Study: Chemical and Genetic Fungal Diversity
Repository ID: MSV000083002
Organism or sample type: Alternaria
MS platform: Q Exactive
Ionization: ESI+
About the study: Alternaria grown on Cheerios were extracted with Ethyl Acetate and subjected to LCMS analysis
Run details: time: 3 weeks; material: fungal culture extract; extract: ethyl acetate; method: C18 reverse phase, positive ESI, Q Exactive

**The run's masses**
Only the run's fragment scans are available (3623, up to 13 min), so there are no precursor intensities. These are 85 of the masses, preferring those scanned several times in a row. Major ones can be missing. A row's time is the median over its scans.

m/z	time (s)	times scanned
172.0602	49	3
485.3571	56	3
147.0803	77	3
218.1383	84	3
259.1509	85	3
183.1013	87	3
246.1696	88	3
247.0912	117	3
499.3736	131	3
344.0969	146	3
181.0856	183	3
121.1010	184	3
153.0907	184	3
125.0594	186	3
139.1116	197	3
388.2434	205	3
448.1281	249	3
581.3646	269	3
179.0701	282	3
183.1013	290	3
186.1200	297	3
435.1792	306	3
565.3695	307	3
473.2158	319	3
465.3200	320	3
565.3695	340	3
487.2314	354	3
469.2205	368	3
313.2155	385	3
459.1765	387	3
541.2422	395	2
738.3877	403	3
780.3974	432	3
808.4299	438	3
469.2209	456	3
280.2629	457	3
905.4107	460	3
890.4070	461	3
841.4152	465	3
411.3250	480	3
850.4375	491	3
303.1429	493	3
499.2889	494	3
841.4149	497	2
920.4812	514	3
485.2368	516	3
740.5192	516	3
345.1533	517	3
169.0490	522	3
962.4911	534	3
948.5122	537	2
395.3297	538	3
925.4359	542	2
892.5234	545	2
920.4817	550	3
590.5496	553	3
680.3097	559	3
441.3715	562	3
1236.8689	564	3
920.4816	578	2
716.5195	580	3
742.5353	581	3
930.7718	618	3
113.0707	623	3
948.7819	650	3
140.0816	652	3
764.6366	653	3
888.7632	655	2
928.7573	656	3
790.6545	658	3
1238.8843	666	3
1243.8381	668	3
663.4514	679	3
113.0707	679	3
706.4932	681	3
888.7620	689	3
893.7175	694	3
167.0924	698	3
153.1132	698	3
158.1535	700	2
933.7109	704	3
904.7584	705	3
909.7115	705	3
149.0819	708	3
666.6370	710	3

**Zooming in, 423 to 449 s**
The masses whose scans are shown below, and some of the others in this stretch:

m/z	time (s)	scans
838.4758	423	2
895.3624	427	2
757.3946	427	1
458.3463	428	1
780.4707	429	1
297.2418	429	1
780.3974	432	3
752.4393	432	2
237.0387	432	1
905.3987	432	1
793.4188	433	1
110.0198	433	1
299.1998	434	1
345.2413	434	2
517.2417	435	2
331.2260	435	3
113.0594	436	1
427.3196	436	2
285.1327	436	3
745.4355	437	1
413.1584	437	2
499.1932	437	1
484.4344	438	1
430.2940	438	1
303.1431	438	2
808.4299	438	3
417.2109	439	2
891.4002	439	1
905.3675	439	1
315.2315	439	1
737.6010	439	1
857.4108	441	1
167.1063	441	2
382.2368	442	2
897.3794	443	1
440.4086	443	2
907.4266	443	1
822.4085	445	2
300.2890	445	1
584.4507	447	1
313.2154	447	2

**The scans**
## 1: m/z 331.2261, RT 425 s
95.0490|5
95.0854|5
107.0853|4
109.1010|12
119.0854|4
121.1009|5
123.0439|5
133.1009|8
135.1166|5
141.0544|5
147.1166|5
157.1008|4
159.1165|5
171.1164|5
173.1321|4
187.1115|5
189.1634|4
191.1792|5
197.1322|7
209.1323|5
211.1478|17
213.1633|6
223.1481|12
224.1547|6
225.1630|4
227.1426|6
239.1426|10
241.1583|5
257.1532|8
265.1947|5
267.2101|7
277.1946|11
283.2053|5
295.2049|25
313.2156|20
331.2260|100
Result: Ion C21H31O3+, likely [M+H]+ of C21H30O3; structure open.
Fragment ions: 95.0490 C6H7O+ | 95.0854 C7H11+ | 107.0853 C8H11+ | 109.1010 C8H13+ | 119.0854 C9H11+ | 121.1009 C9H13+ | 123.0439 C7H7O2+ | 133.1009 C10H13+ loss of C11H18O3 | 135.1166 C10H15+ loss of C11H16O3 | 141.0544 C7H9O3+ loss of C14H22 | 147.1166 C11H15+ loss of C10H16O3 | 157.1008 C12H13+ loss of C9H18O3 | 159.1165 C12H15+ loss of C9H16O3 | 171.1164 C13H15+ loss of C8H16O3 | 173.1321 C13H17+ loss of C8H14O3 | 187.1115 C13H15O+ loss of C8H16O2 | 189.1634 C14H21+ loss of C7H10O3 | 191.1792 C14H23+ loss of C7H8O3 | 197.1322 C15H17+ loss of C6H14O3 | 211.1478 C16H19+ loss of C5H12O3 | 213.1633 C16H21+ loss of C5H10O3 | 224.1547 C17H20+• | 225.1630 C17H21+ loss of C4H10O3 | 227.1426 C16H19O+ loss of C5H12O2 | 241.1583 C17H21O+ loss of C4H10O2 | 257.1532 C17H21O2+ loss of C4H10O | 265.1947 C20H25+ | 267.2101 C20H27+ loss of CH2O2 + H2O | 277.1946 C21H25+ loss of 3 H2O | 283.2053 C20H27O+ loss of CH4O2 | 295.2049 C21H27O+ loss of 2 H2O | 313.2156 C21H29O2+ loss of H2O | 331.2260 C21H31O3+ precursor

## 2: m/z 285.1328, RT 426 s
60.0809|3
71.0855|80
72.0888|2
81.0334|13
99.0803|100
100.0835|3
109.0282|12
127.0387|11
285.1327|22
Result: Best ion formula, uncertain: C14H21O6+.
Fragment ions: 71.0855 C5H11+ | 81.0334 C5H5O+ | 99.0803 C6H11O+ loss of C8H10O5 | 109.0282 C6H5O2+ loss of C8H16O4 | 127.0387 C6H7O3+ loss of C8H14O3 | 285.1327 C14H21O6+ precursor

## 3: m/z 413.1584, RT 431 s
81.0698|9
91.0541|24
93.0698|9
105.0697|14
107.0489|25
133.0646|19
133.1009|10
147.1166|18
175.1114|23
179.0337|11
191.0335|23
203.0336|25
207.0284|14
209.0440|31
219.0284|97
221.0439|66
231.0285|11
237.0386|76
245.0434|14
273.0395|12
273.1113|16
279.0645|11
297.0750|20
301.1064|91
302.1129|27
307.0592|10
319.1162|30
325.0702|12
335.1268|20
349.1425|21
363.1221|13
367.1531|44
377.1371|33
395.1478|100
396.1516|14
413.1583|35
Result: The ion is C23H25O7+.
Fragment ions: 81.0698 C6H9+ | 91.0541 C7H7+ | 93.0698 C7H9+ | 105.0697 C8H9+ | 107.0489 C7H7O+ | 133.0646 C9H9O+ | 133.1009 C10H13+ | 147.1166 C11H15+ | 175.1114 C12H15O+ | 179.0337 C9H7O4+ | 191.0335 C10H7O4+ | 203.0336 C11H7O4+ | 207.0284 C10H7O5+ | 209.0440 C10H9O5+ | 219.0284 C11H7O5+ loss of C12H18O2 | 221.0439 C11H9O5+ loss of C12H16O2 | 231.0285 C12H7O5+ loss of C11H18O2 | 237.0386 C11H9O6+ loss of C12H16O | 245.0434 C13H9O5+ loss of C10H16O2 | 273.0395 C14H9O6+ loss of C9H16O | 273.1113 C16H17O4+ loss of C7H8O3 | 279.0645 C17H11O4+ loss of C6H14O3 | 297.0750 C17H13O5+ loss of C6H12O2 | 301.1064 C17H17O5+ loss of C6H8O2 | 319.1162 C17H19O6+ loss of C6H6O | 325.0702 C18H13O6+ loss of C5H12O | 335.1268 C21H19O4+ loss of C2H6O3 | 349.1425 C22H21O4+ loss of CH2O2 + H2O | 363.1221 C22H19O5+ | 367.1531 C22H23O5+ loss of CH2O2 | 377.1371 C23H21O5+ loss of 2 H2O | 395.1478 C23H23O6+ loss of H2O | 413.1583 C23H25O7+ precursor

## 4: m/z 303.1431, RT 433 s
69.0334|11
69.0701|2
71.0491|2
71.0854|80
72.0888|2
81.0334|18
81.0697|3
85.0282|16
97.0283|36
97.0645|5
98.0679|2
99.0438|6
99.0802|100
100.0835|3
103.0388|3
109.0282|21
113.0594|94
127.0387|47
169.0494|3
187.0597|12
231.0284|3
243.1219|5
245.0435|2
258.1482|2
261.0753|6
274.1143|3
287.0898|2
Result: The ion is C14H23O7+.
Fragment ions: 69.0334 C4H5O+ | 71.0854 C5H11+ | 81.0334 C5H5O+ | 85.0282 C4H5O2+ | 97.0283 C5H5O2+ | 97.0645 C6H9O+ | 99.0438 C5H7O2+ | 99.0802 C6H11O+ | 109.0282 C6H5O2+ loss of C8H18O5 | 113.0594 C6H9O2+ loss of C8H14O5 | 127.0387 C6H7O3+ loss of C8H16O4 | 187.0597 C8H11O5+ loss of C6H12O2 | 243.1219 C12H19O5+ loss of C2H4O2

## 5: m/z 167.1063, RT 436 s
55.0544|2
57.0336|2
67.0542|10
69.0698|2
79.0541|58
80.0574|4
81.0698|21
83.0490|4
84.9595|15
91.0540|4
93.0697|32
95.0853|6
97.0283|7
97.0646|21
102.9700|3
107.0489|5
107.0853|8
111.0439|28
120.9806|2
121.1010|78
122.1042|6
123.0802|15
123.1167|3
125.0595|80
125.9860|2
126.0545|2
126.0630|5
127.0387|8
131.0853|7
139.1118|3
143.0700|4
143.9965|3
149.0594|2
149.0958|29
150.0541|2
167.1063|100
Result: The ion is C10H15O2+.
Fragment ions: 67.0542 C5H7+ loss of C5H8O2 | 79.0541 C6H7+ loss of C4H8O2 | 81.0698 C6H9+ loss of C4H6O2 | 83.0490 C5H7O+ loss of C5H8O | 91.0540 C7H7+ loss of C3H8O2 | 93.0697 C7H9+ loss of C3H6O2 | 95.0853 C7H11+ loss of C3H4O2 | 97.0283 C5H5O2+ loss of C5H10 | 97.0646 C6H9O+ loss of C4H6O | 107.0489 C7H7O+ loss of C3H8O | 107.0853 C8H11+ loss of C2H4O2 | 111.0439 C6H7O2+ loss of C4H8 | 121.1010 C9H13+ loss of CH2O2 | 123.0802 C8H11O+ loss of C2H4O | 125.0595 C7H9O2+ loss of C3H6 | 131.0853 C10H11+ loss of 2 H2O | 149.0958 C10H13O+ loss of H2O | 167.1063 C10H15O2+ precursor

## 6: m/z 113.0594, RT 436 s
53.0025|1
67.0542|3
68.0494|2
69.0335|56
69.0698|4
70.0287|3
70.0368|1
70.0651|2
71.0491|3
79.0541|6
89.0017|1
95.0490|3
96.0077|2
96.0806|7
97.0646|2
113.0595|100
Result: The ion is C6H9O2+.
Fragment ions: 67.0542 C5H7+ loss of CH2O2 | 69.0335 C4H5O+ loss of C2H4O | 69.0698 C5H9+ loss of CO2 | 71.0491 C4H7O+ loss of C2H2O | 95.0490 C6H7O+ loss of H2O | 113.0595 C6H9O2+ precursor
Structure candidates for C6H10O3 [M+H-H2O]+, most likely first: 0.39 (Hydroxyethyl)methacrylate, C=C(C)C(=O)OCCO | 0.61 not listed

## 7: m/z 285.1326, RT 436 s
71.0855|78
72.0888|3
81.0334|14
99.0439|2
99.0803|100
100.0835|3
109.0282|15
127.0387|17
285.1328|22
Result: Best ion formula, uncertain: C14H21O6+.
Fragment ions: 71.0855 C5H11+ | 81.0334 C5H5O+ | 99.0803 C6H11O+ loss of C8H10O5 | 109.0282 C6H5O2+ loss of C8H16O4 | 127.0387 C6H7O3+ loss of C8H14O3 | 285.1328 C14H21O6+ precursor

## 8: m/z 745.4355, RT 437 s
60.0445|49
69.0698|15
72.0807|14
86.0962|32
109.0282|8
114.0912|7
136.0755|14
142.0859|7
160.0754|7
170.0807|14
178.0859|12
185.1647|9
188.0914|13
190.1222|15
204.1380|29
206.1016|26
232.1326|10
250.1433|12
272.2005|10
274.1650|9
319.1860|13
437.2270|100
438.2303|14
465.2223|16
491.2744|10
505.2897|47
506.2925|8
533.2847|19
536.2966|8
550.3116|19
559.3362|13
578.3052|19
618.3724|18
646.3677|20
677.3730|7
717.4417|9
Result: Ion C39H61N4O10+, likely [M+H]+ of C39H60N4O10; structure open.
Fragment ions: 60.0445 C2H6NO+ | 69.0698 C5H9+ | 72.0807 C4H10N+ | 86.0962 C5H12N+ | 109.0282 C6H5O2+ | 114.0912 C6H12NO+ | 136.0755 C8H10NO+ | 142.0859 C7H12NO2+ | 160.0754 C10H10NO+ | 170.0807 C8H12NO3+ | 178.0859 C10H12NO2+ | 185.1647 C10H21N2O+ | 188.0914 C8H14NO4+ | 190.1222 C12H16NO+ | 204.1380 C13H18NO+ | 206.1016 C8H16NO5+ | 232.1326 C14H18NO2+ | 250.1433 C14H20NO3+ | 272.2005 C18H26NO+ | 274.1650 C13H24NO5+ | 319.1860 C14H27N2O6+ | 437.2270 C22H33N2O7+ | 465.2223 C23H33N2O8+ | 491.2744 C26H39N2O7+ | 505.2897 C27H41N2O7+ | 533.2847 C28H41N2O8+ | 536.2966 C27H42N3O8+ | 550.3116 C28H44N3O8+ loss of C11H17NO2 | 559.3362 C31H47N2O7+ loss of C8H14N2O3 | 578.3052 C29H44N3O9+ loss of C10H17NO | 618.3724 C33H52N3O8+ loss of C6H9NO2 | 646.3677 C34H52N3O9+ loss of C5H9NO | 677.3730 C34H53N4O10+ loss of C5H8 | 717.4417 C38H61N4O9+ loss of CO

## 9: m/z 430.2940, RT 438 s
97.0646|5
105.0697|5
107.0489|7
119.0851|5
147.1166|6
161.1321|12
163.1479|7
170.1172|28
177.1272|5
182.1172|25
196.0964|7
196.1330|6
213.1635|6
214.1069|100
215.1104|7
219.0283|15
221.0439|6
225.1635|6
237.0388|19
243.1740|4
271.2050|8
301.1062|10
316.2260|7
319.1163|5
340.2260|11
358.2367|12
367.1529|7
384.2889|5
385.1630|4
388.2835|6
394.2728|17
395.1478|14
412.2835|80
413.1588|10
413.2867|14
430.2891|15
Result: Level 3: C26H39NO4 | [M+H]+ | CCC(C)c1c(O)c(C(=O)C2C3C(C)CC(C)CC3C=CC2C2(C)OC2C)c(O)n1C or isomer.
Fragment ions: 97.0646 C6H9O+ | 105.0697 C8H9+ | 119.0851 C9H11+ | 147.1166 C11H15+ | 161.1321 C12H17+ | 163.1479 C12H19+ | 170.1172 C9H16NO2+ | 182.1172 C10H16NO2+ | 196.0964 C10H14NO3+ | 196.1330 C11H18NO2+ | 213.1635 C16H21+ | 214.1069 C10H16NO4+ | 225.1635 C17H21+ | 243.1740 C17H23O+ loss of C9H17NO3 | 316.2260 C20H30NO2+ loss of C6H10O2 | 340.2260 C22H30NO2+ loss of C4H10O2 | 358.2367 C22H32NO3+ loss of C4H8O | 384.2889 C25H38NO2+ loss of CH2O2 | 388.2835 C24H38NO3+ loss of C2H2O | 394.2728 C26H36NO2+ loss of 2 H2O | 412.2835 C26H38NO3+ loss of H2O

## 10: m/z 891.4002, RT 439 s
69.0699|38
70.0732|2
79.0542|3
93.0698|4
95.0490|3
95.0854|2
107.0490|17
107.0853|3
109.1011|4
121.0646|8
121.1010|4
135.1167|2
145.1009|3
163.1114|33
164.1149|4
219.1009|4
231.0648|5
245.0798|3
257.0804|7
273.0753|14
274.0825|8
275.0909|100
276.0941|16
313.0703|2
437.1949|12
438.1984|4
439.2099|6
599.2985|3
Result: Low-mass fragments fit 163.1114 C11H15O+, 121.0646 C8H9O+, 107.0490 C7H7O+, 69.0699 C5H9+.

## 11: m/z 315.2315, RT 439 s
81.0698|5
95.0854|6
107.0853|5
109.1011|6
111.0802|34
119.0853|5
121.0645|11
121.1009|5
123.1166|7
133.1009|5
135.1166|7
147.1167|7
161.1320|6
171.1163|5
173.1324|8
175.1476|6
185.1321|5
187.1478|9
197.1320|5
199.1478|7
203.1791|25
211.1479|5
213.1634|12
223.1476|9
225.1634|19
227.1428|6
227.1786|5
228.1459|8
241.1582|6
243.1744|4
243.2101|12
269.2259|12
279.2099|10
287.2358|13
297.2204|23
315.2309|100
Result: The ion is C21H31O2+.
Fragment ions: 81.0698 C6H9+ | 95.0854 C7H11+ | 107.0853 C8H11+ | 109.1011 C8H13+ | 111.0802 C7H11O+ | 119.0853 C9H11+ loss of C12H20O2 | 121.0645 C8H9O+ loss of C13H22O | 121.1009 C9H13+ loss of C12H18O2 | 123.1166 C9H15+ loss of C12H16O2 | 133.1009 C10H13+ loss of C11H18O2 | 135.1166 C10H15+ loss of C11H16O2 | 147.1167 C11H15+ loss of C10H16O2 | 161.1320 C12H17+ loss of C9H14O2 | 171.1163 C13H15+ loss of C8H16O2 | 173.1324 C13H17+ loss of C8H14O2 | 175.1476 C13H19+ loss of C8H12O2 | 185.1321 C14H17+ loss of C7H14O2 | 187.1478 C14H19+ loss of C7H12O2 | 197.1320 C15H17+ loss of C6H14O2 | 199.1478 C15H19+ loss of C6H12O2 | 203.1791 C15H23+ loss of C6H8O2 | 211.1479 C16H19+ loss of C5H12O2 | 213.1634 C16H21+ loss of C5H10O2 | 225.1634 C17H21+ loss of C4H10O2 | 227.1428 C16H19O+ loss of C5H12O | 227.1786 C17H23+ loss of C4H8O2 | 241.1582 C17H21O+ loss of C4H10O | 243.1744 C17H23O+ loss of C4H8O | 243.2101 C18H27+ loss of C3H4O2 | 269.2259 C20H29+ loss of CH2O2 | 279.2099 C21H27+ loss of 2 H2O | 287.2358 C20H31O+ loss of CO | 297.2204 C21H29O+ loss of H2O | 315.2309 C21H31O2+ precursor

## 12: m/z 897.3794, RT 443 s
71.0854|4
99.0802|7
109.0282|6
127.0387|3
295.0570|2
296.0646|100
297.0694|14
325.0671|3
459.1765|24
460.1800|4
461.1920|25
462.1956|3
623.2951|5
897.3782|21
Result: Low-mass fragments fit 109.0282 C6H5O2+, 99.0802 C6H11O+.

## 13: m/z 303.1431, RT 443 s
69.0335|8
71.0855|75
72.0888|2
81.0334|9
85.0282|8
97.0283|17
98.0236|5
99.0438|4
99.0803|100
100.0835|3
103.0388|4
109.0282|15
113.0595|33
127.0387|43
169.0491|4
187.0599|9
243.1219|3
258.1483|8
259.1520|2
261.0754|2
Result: The ion is C14H23O7+.
Fragment ions: 69.0335 C4H5O+ | 71.0855 C5H11+ | 81.0334 C5H5O+ | 85.0282 C4H5O2+ | 97.0283 C5H5O2+ | 99.0803 C6H11O+ | 109.0282 C6H5O2+ loss of C8H18O5 | 113.0595 C6H9O2+ loss of C8H14O5 | 127.0387 C6H7O3+ loss of C8H16O4 | 187.0599 C8H11O5+ loss of C6H12O2

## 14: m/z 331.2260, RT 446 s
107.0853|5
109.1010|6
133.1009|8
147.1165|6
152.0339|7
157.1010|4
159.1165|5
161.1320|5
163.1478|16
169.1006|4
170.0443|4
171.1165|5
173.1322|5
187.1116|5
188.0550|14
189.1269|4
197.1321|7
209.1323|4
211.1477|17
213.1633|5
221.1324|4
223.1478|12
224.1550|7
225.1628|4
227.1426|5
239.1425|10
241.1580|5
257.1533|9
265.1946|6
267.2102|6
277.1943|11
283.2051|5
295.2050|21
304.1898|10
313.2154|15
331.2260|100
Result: The ion is C21H31O3+.
Fragment ions: 107.0853 C8H11+ | 109.1010 C8H13+ | 133.1009 C10H13+ loss of C11H18O3 | 147.1165 C11H15+ loss of C10H16O3 | 157.1010 C12H13+ loss of C9H18O3 | 159.1165 C12H15+ loss of C9H16O3 | 161.1320 C12H17+ loss of C9H14O3 | 163.1478 C12H19+ loss of C9H12O3 | 169.1006 C13H13+ loss of C8H18O3 | 171.1165 C13H15+ loss of C8H16O3 | 173.1322 C13H17+ loss of C8H14O3 | 187.1116 C13H15O+ loss of C8H16O2 | 189.1269 C13H17O+ loss of C8H14O2 | 197.1321 C15H17+ loss of C6H14O3 | 211.1477 C16H19+ loss of C5H12O3 | 213.1633 C16H21+ loss of C5H10O3 | 224.1550 C17H20+• | 225.1628 C17H21+ loss of C4H10O3 | 227.1426 C16H19O+ loss of C5H12O2 | 241.1580 C17H21O+ loss of C4H10O2 | 257.1533 C17H21O2+ loss of C4H10O | 265.1946 C20H25+ | 267.2102 C20H27+ loss of CH2O2 + H2O | 277.1943 C21H25+ loss of 3 H2O | 283.2051 C20H27O+ loss of CH4O2 | 295.2050 C21H27O+ loss of 2 H2O | 313.2154 C21H29O2+ loss of H2O | 331.2260 C21H31O3+ precursor

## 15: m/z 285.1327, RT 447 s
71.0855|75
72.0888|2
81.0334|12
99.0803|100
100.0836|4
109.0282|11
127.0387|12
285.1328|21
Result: Best ion formula, uncertain: C14H21O6+.
Fragment ions: 71.0855 C5H11+ | 81.0334 C5H5O+ | 99.0803 C6H11O+ loss of C8H10O5 | 109.0282 C6H5O2+ loss of C8H16O4 | 127.0387 C6H7O3+ loss of C8H14O3 | 285.1328 C14H21O6+ precursor

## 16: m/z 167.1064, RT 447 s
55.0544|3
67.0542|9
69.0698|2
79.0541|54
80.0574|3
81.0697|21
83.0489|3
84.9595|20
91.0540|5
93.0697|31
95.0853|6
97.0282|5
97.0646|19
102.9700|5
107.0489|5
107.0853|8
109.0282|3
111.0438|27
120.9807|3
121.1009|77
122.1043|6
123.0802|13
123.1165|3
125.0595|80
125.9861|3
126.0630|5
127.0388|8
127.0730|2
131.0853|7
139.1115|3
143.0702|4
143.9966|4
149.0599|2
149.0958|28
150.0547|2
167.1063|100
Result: The ion is C10H15O2+.
Fragment ions: 67.0542 C5H7+ loss of C5H8O2 | 79.0541 C6H7+ loss of C4H8O2 | 81.0697 C6H9+ loss of C4H6O2 | 91.0540 C7H7+ loss of C3H8O2 | 93.0697 C7H9+ loss of C3H6O2 | 95.0853 C7H11+ loss of C3H4O2 | 97.0282 C5H5O2+ loss of C5H10 | 97.0646 C6H9O+ loss of C4H6O | 107.0489 C7H7O+ loss of C3H8O | 107.0853 C8H11+ loss of C2H4O2 | 109.0282 C6H5O2+ loss of C4H10 | 111.0438 C6H7O2+ loss of C4H8 | 121.1009 C9H13+ loss of CH2O2 | 123.0802 C8H11O+ loss of C2H4O | 125.0595 C7H9O2+ loss of C3H6 | 131.0853 C10H11+ loss of 2 H2O | 149.0958 C10H13O+ loss of H2O | 167.1063 C10H15O2+ precursor

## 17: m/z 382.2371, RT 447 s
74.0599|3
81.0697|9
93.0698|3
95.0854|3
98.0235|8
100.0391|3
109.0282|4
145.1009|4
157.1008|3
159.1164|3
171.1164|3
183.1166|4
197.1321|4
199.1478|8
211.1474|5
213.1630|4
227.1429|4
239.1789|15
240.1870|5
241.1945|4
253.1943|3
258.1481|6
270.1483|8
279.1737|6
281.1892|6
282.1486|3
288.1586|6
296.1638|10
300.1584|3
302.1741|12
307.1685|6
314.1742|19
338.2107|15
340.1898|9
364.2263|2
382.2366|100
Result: The ion is C24H32NO3+.
Fragment ions: 74.0599 C3H8NO+ | 81.0697 C6H9+ | 93.0698 C7H9+ | 95.0854 C7H11+ | 98.0235 C4H4NO2+ | 100.0391 C4H6NO2+ | 109.0282 C6H5O2+ | 145.1009 C11H13+ | 157.1008 C12H13+ | 159.1164 C12H15+ | 171.1164 C13H15+ | 183.1166 C14H15+ loss of C10H17NO3 | 197.1321 C15H17+ loss of C9H15NO3 | 199.1478 C15H19+ loss of C9H13NO3 | 211.1474 C16H19+ loss of C8H13NO3 | 213.1630 C16H21+ loss of C8H11NO3 | 227.1429 C16H19O+ loss of C8H13NO2 | 239.1789 C18H23+ loss of C6H9NO3 | 240.1870 C18H24+• | 241.1945 C18H25+ loss of C6H7NO3 | 253.1943 C19H25+ loss of C5H7NO3 | 258.1481 C16H20NO2+ loss of C8H12O | 270.1483 C17H20NO2+ loss of C7H12O | 279.1737 C20H23O+ loss of C4H9NO2 | 281.1892 C20H25O+ loss of C4H7NO2 | 282.1486 C18H20NO2+ loss of C6H12O | 288.1586 C17H22NO3+ loss of C7H10 | 296.1638 C19H22NO2+ loss of C5H10O | 300.1584 C18H22NO3+ loss of C6H10 | 302.1741 C18H24NO3+ loss of C6H8 | 307.1685 C21H23O2+ loss of C3H9NO | 314.1742 C19H24NO3+ loss of C5H8 | 338.2107 C22H28NO2+ loss of C2H4O | 340.1898 C21H26NO3+ loss of C3H6 | 364.2263 C24H30NO2+ loss of H2O | 382.2366 C24H32NO3+ precursor

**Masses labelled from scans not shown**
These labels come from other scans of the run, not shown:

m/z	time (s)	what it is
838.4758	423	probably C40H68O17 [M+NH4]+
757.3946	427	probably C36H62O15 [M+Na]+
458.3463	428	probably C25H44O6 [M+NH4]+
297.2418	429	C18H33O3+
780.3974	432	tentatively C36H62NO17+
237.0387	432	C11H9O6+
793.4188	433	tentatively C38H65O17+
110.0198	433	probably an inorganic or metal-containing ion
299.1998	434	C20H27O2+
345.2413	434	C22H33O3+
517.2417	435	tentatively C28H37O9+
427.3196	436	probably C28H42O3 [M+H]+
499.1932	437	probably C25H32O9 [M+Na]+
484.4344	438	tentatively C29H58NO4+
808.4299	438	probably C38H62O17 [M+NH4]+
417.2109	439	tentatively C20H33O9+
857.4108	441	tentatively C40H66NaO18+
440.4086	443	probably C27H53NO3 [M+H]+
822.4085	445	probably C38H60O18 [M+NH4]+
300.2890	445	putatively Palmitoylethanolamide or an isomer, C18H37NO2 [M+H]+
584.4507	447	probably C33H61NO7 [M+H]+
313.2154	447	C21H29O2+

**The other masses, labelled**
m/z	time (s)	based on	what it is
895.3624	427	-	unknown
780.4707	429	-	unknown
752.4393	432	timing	probably [M+NH4]+ of the molecule that gives 757.3946 (C36H62O15)
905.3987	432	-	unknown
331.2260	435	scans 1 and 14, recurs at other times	probably C21H30O3 [M+H]+ (perhaps background, or a peak's tail)
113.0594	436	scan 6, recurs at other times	C6H9O2+ (perhaps background, or a peak's tail)
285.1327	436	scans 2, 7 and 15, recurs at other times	tentatively C14H21O6+ (perhaps background, or a peak's tail)
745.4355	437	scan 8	probably C39H60N4O10 [M+H]+
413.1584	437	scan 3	C23H25O7+
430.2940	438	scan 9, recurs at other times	tentatively CCC(C)c1c(O)c(C(=O)C2C3C(C)CC(C)CC3C=CC2C2(C)OC2C)c(O)n1C or an isomer, C26H39NO4 [M+H]+ (perhaps background, or a peak's tail)
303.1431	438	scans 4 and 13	C14H23O7+
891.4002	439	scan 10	unknown
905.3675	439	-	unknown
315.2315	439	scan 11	C21H31O2+
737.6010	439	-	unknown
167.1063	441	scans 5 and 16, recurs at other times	C10H15O2+ (perhaps background, or a peak's tail)
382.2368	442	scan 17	C24H32NO3+
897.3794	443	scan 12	unknown
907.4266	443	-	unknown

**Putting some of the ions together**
- At 427 s, 2 masses probably come from one molecule, C36H62O15: 757.3946 [M+Na]+ and 752.4393 [M+NH4]+.